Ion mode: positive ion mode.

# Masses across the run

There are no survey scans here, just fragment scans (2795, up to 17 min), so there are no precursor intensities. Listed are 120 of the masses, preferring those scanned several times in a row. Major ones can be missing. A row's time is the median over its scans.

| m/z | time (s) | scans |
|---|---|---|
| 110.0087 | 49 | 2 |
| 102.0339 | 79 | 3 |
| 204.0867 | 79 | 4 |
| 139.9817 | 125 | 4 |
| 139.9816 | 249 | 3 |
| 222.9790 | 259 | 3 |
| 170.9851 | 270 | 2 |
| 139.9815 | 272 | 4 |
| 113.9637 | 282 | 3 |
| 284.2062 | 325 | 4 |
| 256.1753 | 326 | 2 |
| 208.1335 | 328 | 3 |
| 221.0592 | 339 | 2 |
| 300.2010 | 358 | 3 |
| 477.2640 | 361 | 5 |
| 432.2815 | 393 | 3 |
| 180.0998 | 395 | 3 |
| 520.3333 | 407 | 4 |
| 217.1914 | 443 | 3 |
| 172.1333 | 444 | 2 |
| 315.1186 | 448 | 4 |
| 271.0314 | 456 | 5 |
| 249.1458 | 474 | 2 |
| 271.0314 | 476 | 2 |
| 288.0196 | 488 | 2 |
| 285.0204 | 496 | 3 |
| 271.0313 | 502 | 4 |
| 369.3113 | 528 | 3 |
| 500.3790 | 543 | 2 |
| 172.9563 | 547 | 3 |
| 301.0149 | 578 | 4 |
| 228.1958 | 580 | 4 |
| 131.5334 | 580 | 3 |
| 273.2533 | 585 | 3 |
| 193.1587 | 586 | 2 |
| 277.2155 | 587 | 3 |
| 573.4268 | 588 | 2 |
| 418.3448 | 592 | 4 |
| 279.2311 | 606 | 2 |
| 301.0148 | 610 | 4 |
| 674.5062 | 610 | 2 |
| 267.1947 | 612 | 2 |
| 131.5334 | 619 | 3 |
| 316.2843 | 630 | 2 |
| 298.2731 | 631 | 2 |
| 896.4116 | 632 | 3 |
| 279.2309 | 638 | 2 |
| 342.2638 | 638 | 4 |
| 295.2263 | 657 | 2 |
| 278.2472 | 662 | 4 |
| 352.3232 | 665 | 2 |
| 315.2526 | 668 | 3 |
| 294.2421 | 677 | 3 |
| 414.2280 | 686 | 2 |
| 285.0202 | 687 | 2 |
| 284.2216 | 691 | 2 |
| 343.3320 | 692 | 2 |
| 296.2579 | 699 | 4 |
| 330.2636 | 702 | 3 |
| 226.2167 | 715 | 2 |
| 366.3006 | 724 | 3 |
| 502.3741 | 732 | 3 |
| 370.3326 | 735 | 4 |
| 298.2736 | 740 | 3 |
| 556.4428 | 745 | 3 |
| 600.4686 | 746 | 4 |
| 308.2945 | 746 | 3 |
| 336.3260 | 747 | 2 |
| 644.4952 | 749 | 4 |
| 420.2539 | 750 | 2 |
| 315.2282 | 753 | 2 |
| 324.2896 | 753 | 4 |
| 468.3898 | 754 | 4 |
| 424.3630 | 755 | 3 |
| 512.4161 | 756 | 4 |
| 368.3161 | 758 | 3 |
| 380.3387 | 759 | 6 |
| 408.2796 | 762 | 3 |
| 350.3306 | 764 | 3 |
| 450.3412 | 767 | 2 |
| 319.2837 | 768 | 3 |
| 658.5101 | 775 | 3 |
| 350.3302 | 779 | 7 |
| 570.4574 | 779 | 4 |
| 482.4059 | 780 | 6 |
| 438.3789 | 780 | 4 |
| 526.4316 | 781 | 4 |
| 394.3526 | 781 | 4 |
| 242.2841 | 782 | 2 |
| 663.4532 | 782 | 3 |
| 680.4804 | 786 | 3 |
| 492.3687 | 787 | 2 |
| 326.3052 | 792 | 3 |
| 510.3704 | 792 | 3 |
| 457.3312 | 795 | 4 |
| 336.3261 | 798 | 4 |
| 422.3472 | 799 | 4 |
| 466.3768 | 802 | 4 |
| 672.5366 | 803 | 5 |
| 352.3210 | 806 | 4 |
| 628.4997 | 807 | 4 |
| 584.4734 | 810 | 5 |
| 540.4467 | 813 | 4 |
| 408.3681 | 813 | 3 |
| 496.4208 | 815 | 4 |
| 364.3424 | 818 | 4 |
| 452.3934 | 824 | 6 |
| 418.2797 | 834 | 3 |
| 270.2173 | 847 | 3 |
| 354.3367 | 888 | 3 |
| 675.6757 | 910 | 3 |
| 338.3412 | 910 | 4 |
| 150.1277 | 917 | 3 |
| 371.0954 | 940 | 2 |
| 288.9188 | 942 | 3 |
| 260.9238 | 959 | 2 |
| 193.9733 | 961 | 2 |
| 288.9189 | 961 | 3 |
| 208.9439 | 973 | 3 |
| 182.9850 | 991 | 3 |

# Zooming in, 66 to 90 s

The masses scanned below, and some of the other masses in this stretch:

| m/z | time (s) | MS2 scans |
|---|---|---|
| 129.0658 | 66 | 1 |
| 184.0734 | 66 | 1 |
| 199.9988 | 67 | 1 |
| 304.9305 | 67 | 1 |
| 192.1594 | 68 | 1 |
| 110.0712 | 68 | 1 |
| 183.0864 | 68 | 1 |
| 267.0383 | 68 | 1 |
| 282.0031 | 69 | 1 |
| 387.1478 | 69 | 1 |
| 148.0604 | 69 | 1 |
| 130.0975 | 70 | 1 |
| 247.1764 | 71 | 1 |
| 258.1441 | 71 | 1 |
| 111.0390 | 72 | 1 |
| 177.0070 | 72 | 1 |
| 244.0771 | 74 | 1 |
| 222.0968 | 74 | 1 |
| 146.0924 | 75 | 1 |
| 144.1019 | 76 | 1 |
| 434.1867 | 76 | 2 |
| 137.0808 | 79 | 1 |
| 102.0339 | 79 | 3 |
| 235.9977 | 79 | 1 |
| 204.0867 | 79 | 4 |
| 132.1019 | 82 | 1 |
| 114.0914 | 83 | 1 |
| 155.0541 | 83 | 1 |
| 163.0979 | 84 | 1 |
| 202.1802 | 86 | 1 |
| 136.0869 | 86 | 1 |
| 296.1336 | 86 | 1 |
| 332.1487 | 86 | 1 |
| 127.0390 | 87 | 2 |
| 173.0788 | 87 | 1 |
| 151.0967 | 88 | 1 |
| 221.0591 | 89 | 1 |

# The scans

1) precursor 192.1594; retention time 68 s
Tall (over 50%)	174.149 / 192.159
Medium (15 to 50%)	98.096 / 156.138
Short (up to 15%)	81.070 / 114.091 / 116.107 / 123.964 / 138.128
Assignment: Peaks explained: 174.149 C9H20NO2+, 156.138 C9H18NO+, 98.096 C6H12N+. [M+H]+, C9H21NO3, CC(O)CN(CC(C)O)CC(C)O, Triisopropanolamine [level 2]

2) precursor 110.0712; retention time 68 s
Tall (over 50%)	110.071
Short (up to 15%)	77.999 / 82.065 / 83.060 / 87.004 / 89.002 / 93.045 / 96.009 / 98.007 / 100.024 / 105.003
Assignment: Losses from the precursor: NH3 to 93.045, HCN to 83.060. Ion C5H8N3+, likely [M+H]+ of C5H7N3; structure open.

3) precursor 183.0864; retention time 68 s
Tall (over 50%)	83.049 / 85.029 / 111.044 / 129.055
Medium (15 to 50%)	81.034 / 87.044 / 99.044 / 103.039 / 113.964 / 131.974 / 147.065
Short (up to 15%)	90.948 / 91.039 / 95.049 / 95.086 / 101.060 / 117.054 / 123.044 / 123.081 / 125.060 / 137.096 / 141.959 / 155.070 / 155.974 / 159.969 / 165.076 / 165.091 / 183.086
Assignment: Assigned product ions: 111.044 C6H7O2+, 83.049 C5H7O+. The ion is C6H15O6+. (p = 1.00) Likely class: Organooxygen compounds.

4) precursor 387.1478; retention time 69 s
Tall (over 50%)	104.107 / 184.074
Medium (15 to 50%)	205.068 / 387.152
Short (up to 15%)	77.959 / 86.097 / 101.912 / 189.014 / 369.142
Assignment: Low-mass fragments fit 104.107 C5H14NO+, 86.097 C5H12N+. Possible markers: 104.107 (choline). Formula: undetermined. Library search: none.

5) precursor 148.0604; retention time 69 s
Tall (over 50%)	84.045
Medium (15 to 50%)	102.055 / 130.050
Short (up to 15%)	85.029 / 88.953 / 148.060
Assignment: Fragments: 102.055 C4H8NO2+, 84.045 C4H6NO+. The ion is C5H10NO4+. (p = 1.00) Likely class: Carboxylic acids and derivatives.

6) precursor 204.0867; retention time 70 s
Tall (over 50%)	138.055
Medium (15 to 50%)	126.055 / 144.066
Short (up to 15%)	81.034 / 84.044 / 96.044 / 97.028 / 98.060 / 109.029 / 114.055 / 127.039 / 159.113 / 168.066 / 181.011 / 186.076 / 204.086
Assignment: Losses: H4O2 (two waters) to 168.066. [M+H-H2O]+, C8H15NO6, CC(=O)NC1C(O)OC(CO)C(O)C1O, N-acetylglucosamine [level 2] Alternative with the same formula: N-Acetyl-D-Mannosamine (CC(=O)NC(C=O)C(O)C(O)C(O)CO). Compound class: Organooxygen compounds.

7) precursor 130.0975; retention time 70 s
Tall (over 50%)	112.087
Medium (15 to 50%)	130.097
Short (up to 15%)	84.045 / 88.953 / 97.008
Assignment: The ion is C5H12N3O+. (p = 1.00).
Ranked candidates for C5H11N3O [M+H]+: 4-guanidinobutanal, N=C(N)NCCCC=O 25% | 2-hydroxypyrrolidine-1-carboximidamide, N=C(N)N1CCCC1O 9% | CN1C(N)=NCCC1O (in silico) 4% | 2-(4,5-dihydro-1H-imidazol-2-ylamino)ethanol, OCCNC1=NCCN1 4% | 2-(2-amino-4,5-dihydroimidazol-1-yl)ethanol, NC1=NCCN1CCO 4% | something else 54%

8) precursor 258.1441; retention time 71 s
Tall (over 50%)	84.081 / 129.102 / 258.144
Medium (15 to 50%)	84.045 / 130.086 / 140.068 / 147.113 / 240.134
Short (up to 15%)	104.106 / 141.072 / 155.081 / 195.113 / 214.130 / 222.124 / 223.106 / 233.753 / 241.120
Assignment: Assigned product ions: 240.134 C11H18N3O3+, 129.102 C6H13N2O+, 84.081 C5H10N+, 84.045 C4H6NO+. The ion is C11H20N3O4+. (p = 1.00) Likely class: Carboxylic acids and derivatives.

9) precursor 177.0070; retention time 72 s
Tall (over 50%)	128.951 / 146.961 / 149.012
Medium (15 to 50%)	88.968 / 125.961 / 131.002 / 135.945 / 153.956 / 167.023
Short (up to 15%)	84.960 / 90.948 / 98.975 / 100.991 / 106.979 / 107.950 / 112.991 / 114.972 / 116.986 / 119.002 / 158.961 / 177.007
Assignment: Reads as iron adduct ion (FeC2H9N4O2+). (p = 0.91)

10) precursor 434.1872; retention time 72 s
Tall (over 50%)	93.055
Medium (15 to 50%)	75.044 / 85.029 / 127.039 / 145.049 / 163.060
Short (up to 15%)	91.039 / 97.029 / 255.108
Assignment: Peaks explained: 93.055 C3H9O3+, 85.029 C4H5O2+. Ion C15H32NO13+, likely [M+NH4]+ of C15H28O13; structure open. (p = 0.97). Likely class: Glycerolipids.
Ranked candidates for C15H28O13 [M+NH4]+: OCC(O)COC1OC(COC2OC(CO)C(O)C(O)C2O)C(O)C(O)C1O 9% | OCC1OC(OCC(O)COC2OC(CO)C(O)C(O)C2O)C(O)C(O)C1O 5% | 2-(D-glucopyranosyloxy)-3-hydroxypropyl D-galactopyranoside, OCC(COC1OC(CO)C(O)C(O)C1O)OC1OC(CO)C(O)C(O)C1O 4% | something else 82%

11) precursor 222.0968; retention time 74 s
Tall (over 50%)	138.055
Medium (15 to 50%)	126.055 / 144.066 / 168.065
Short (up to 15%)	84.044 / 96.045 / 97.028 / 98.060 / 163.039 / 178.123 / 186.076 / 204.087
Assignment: Appears at about the same time as scan 6, and together they fit one molecule, C8H15NO6, as [M+H-H2O]+ there and [M+H]+ here. Neutral formula C8H15NO6 ([M+H]+); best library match N-acetylglucosamine, SMILES OC1OC(CO)C(O)C(O)C1NC(C)=O. Alternative with the same formula: N-Acetyl-D-Mannosamine (CC(=O)NC(C=O)C(O)C(O)C(O)CO). Compound class: Organic oxygen compounds / Organooxygen compounds.

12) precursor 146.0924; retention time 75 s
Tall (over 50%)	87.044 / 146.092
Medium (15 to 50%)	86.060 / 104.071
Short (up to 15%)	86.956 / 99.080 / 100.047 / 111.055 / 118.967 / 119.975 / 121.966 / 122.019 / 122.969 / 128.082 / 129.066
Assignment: The precursor loses H3N (ammonia) to 129.066, H2O (water) to 128.082. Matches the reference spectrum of 4-guanidinobutanoic acid. Formula C5H11N3O2, ion [M+H]+, structure C(CCC(=O)O)NC(=N)N. (Organic acids and derivatives > Carboxylic acids and derivatives)

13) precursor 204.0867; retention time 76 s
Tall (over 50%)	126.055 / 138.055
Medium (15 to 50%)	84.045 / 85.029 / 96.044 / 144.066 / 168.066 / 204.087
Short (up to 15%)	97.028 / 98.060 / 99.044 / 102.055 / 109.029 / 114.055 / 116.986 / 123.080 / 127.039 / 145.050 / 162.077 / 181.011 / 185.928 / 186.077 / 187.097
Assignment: Level 2: N-acetylglucosamine | C8H15NO6 | [M+H-H2O]+ | CC(=O)NC1C(O)OC(CO)C(O)C1O The isomer N-Acetyl-D-Mannosamine (CC(=O)NC(C=O)C(O)C(O)C(O)CO) fits about as well. Class: Organic oxygen compounds > Organooxygen compounds.

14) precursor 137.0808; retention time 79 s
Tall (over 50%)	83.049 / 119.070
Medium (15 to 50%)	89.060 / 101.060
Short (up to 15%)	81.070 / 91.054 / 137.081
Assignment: Assigned ions: 119.070 C5H11O3+, 101.060 C5H9O2+, 89.060 C4H9O2+, 83.049 C5H7O+. Ion C5H13O4+, likely [M+H]+ of C5H12O4; structure open. (p = 1.00). Likely class: Organooxygen compounds.
Ranked candidates for C5H12O4 [M+H]+: Pentaerythritol, OCC(CO)(CO)CO 41% | 2-Methylerythritol, CC(O)(CO)C(O)CO 12% | 2-Deoxy-erythro-pentitol, OCCC(O)C(O)CO 7% | 2-(hydroxymethyl)-2-methylpropane-1,1,3-triol, CC(CO)(CO)C(O)O 6% | 3-deoxyarabinitol, OCC(O)CC(O)CO 5% | something else 29%

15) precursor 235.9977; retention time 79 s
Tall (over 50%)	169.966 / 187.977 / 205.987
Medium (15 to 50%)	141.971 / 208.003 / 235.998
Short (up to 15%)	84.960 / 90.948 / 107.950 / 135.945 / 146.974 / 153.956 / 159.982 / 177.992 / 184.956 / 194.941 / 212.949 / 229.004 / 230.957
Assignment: Reads as inorganic or metal-containing ion. (p = 0.80)

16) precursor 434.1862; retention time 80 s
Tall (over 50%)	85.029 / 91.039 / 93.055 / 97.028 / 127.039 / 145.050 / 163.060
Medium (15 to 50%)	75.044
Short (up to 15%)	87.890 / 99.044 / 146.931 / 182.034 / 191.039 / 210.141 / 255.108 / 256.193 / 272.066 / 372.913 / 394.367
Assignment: Ion C15H32NO13+, likely [M+NH4]+ of C15H28O13; structure open. (p = 0.97). Likely class: Glycerolipids.
Ranked candidates for C15H28O13 [M+NH4]+: OCC(O)COC1OC(COC2OC(CO)C(O)C(O)C2O)C(O)C(O)C1O 9% | OCC1OC(OCC(O)COC2OC(CO)C(O)C(O)C2O)C(O)C(O)C1O 5% | 2-(D-glucopyranosyloxy)-3-hydroxypropyl D-galactopyranoside, OCC(COC1OC(CO)C(O)C(O)C1O)OC1OC(CO)C(O)C(O)C1O 4% | something else 82%

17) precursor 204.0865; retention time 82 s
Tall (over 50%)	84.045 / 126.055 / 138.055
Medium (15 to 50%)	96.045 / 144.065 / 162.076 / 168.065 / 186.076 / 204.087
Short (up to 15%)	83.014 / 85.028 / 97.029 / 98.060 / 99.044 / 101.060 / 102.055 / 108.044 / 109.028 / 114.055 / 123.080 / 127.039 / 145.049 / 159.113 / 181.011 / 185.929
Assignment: Neutral formula C8H15NO6 ([M+H-H2O]+); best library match N-acetylglucosamine, SMILES CC(=O)NC1C(O)OC(CO)C(O)C1O. The isomer N-Acetyl-D-Mannosamine (CC(=O)NC(C=O)C(O)C(O)C(O)CO) fits about as well. Belongs to Organooxygen compounds.

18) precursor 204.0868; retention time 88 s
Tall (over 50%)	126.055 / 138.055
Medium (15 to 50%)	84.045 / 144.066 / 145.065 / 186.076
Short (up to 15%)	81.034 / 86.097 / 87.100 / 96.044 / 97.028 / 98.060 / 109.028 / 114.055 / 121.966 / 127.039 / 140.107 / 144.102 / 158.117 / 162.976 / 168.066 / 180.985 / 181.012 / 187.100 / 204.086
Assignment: Peaks explained: 186.076 C8H12NO4+, 168.066 C8H10NO3+, 144.066 C6H10NO3+, 138.055 C7H8NO2+, 126.055 C6H8NO2+, 84.045 C4H6NO+. The ion is C8H14NO5+. (p = 1.00) Likely class: Organooxygen compounds.

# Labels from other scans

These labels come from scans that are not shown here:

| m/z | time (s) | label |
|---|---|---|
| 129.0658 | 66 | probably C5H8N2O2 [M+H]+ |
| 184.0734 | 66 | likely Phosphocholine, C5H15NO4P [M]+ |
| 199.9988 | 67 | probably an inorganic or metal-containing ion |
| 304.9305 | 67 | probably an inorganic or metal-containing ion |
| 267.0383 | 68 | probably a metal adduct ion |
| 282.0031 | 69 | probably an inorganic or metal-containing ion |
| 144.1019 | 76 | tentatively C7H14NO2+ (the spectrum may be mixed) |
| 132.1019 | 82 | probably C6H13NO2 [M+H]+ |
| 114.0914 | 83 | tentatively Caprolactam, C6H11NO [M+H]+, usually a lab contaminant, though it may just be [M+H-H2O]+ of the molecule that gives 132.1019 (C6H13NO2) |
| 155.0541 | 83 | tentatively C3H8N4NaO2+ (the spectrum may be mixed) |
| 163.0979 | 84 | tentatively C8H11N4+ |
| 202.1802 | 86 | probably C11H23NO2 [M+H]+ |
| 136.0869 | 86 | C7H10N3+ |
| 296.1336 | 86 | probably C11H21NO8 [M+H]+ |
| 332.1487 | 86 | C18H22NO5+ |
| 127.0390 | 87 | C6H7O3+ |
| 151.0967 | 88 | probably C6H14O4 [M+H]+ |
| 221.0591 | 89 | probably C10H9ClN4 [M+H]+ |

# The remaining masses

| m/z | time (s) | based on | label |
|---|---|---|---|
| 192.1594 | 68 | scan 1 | putatively Triisopropanolamine, C9H21NO3 [M+H]+, usually a lab contaminant |
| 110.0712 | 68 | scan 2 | probably C5H7N3 [M+H]+ |
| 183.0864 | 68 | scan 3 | C6H15O6+ |
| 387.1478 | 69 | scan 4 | no label |
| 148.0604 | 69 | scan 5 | C5H10NO4+ |
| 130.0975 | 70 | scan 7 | C5H12N3O+ |
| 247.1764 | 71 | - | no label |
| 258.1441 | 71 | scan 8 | C11H20N3O4+ |
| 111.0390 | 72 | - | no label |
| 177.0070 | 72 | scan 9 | probably an iron adduct ion |
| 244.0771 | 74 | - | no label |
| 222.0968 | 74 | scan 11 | putatively N-acetylglucosamine or an isomer, C8H15NO6 [M+H]+ |
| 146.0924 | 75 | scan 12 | putatively 4-guanidinobutanoic acid, C5H11N3O2 [M+H]+ |
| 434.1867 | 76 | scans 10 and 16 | probably C15H28O13 [M+NH4]+ |
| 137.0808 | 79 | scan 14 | probably C5H12O4 [M+H]+ |
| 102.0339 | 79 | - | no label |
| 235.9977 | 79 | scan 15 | probably an inorganic or metal-containing ion |
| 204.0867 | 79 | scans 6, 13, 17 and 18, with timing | probably [M+H-H2O]+ of the molecule that gives 222.0968 (putatively N-acetylglucosamine or an isomer) |
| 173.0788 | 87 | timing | probably [M+Na]+ of the molecule that gives 151.0967 (C6H14O4) |

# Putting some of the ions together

- At 74 s, 2 masses probably come from one molecule, putatively N-acetylglucosamine or an isomer (C8H15NO6): 222.0968 [M+H]+ and 204.0867 [M+H-H2O]+.
- At 88 s, 2 masses probably come from one molecule, C6H14O4: 151.0967 [M+H]+ and 173.0788 [M+Na]+.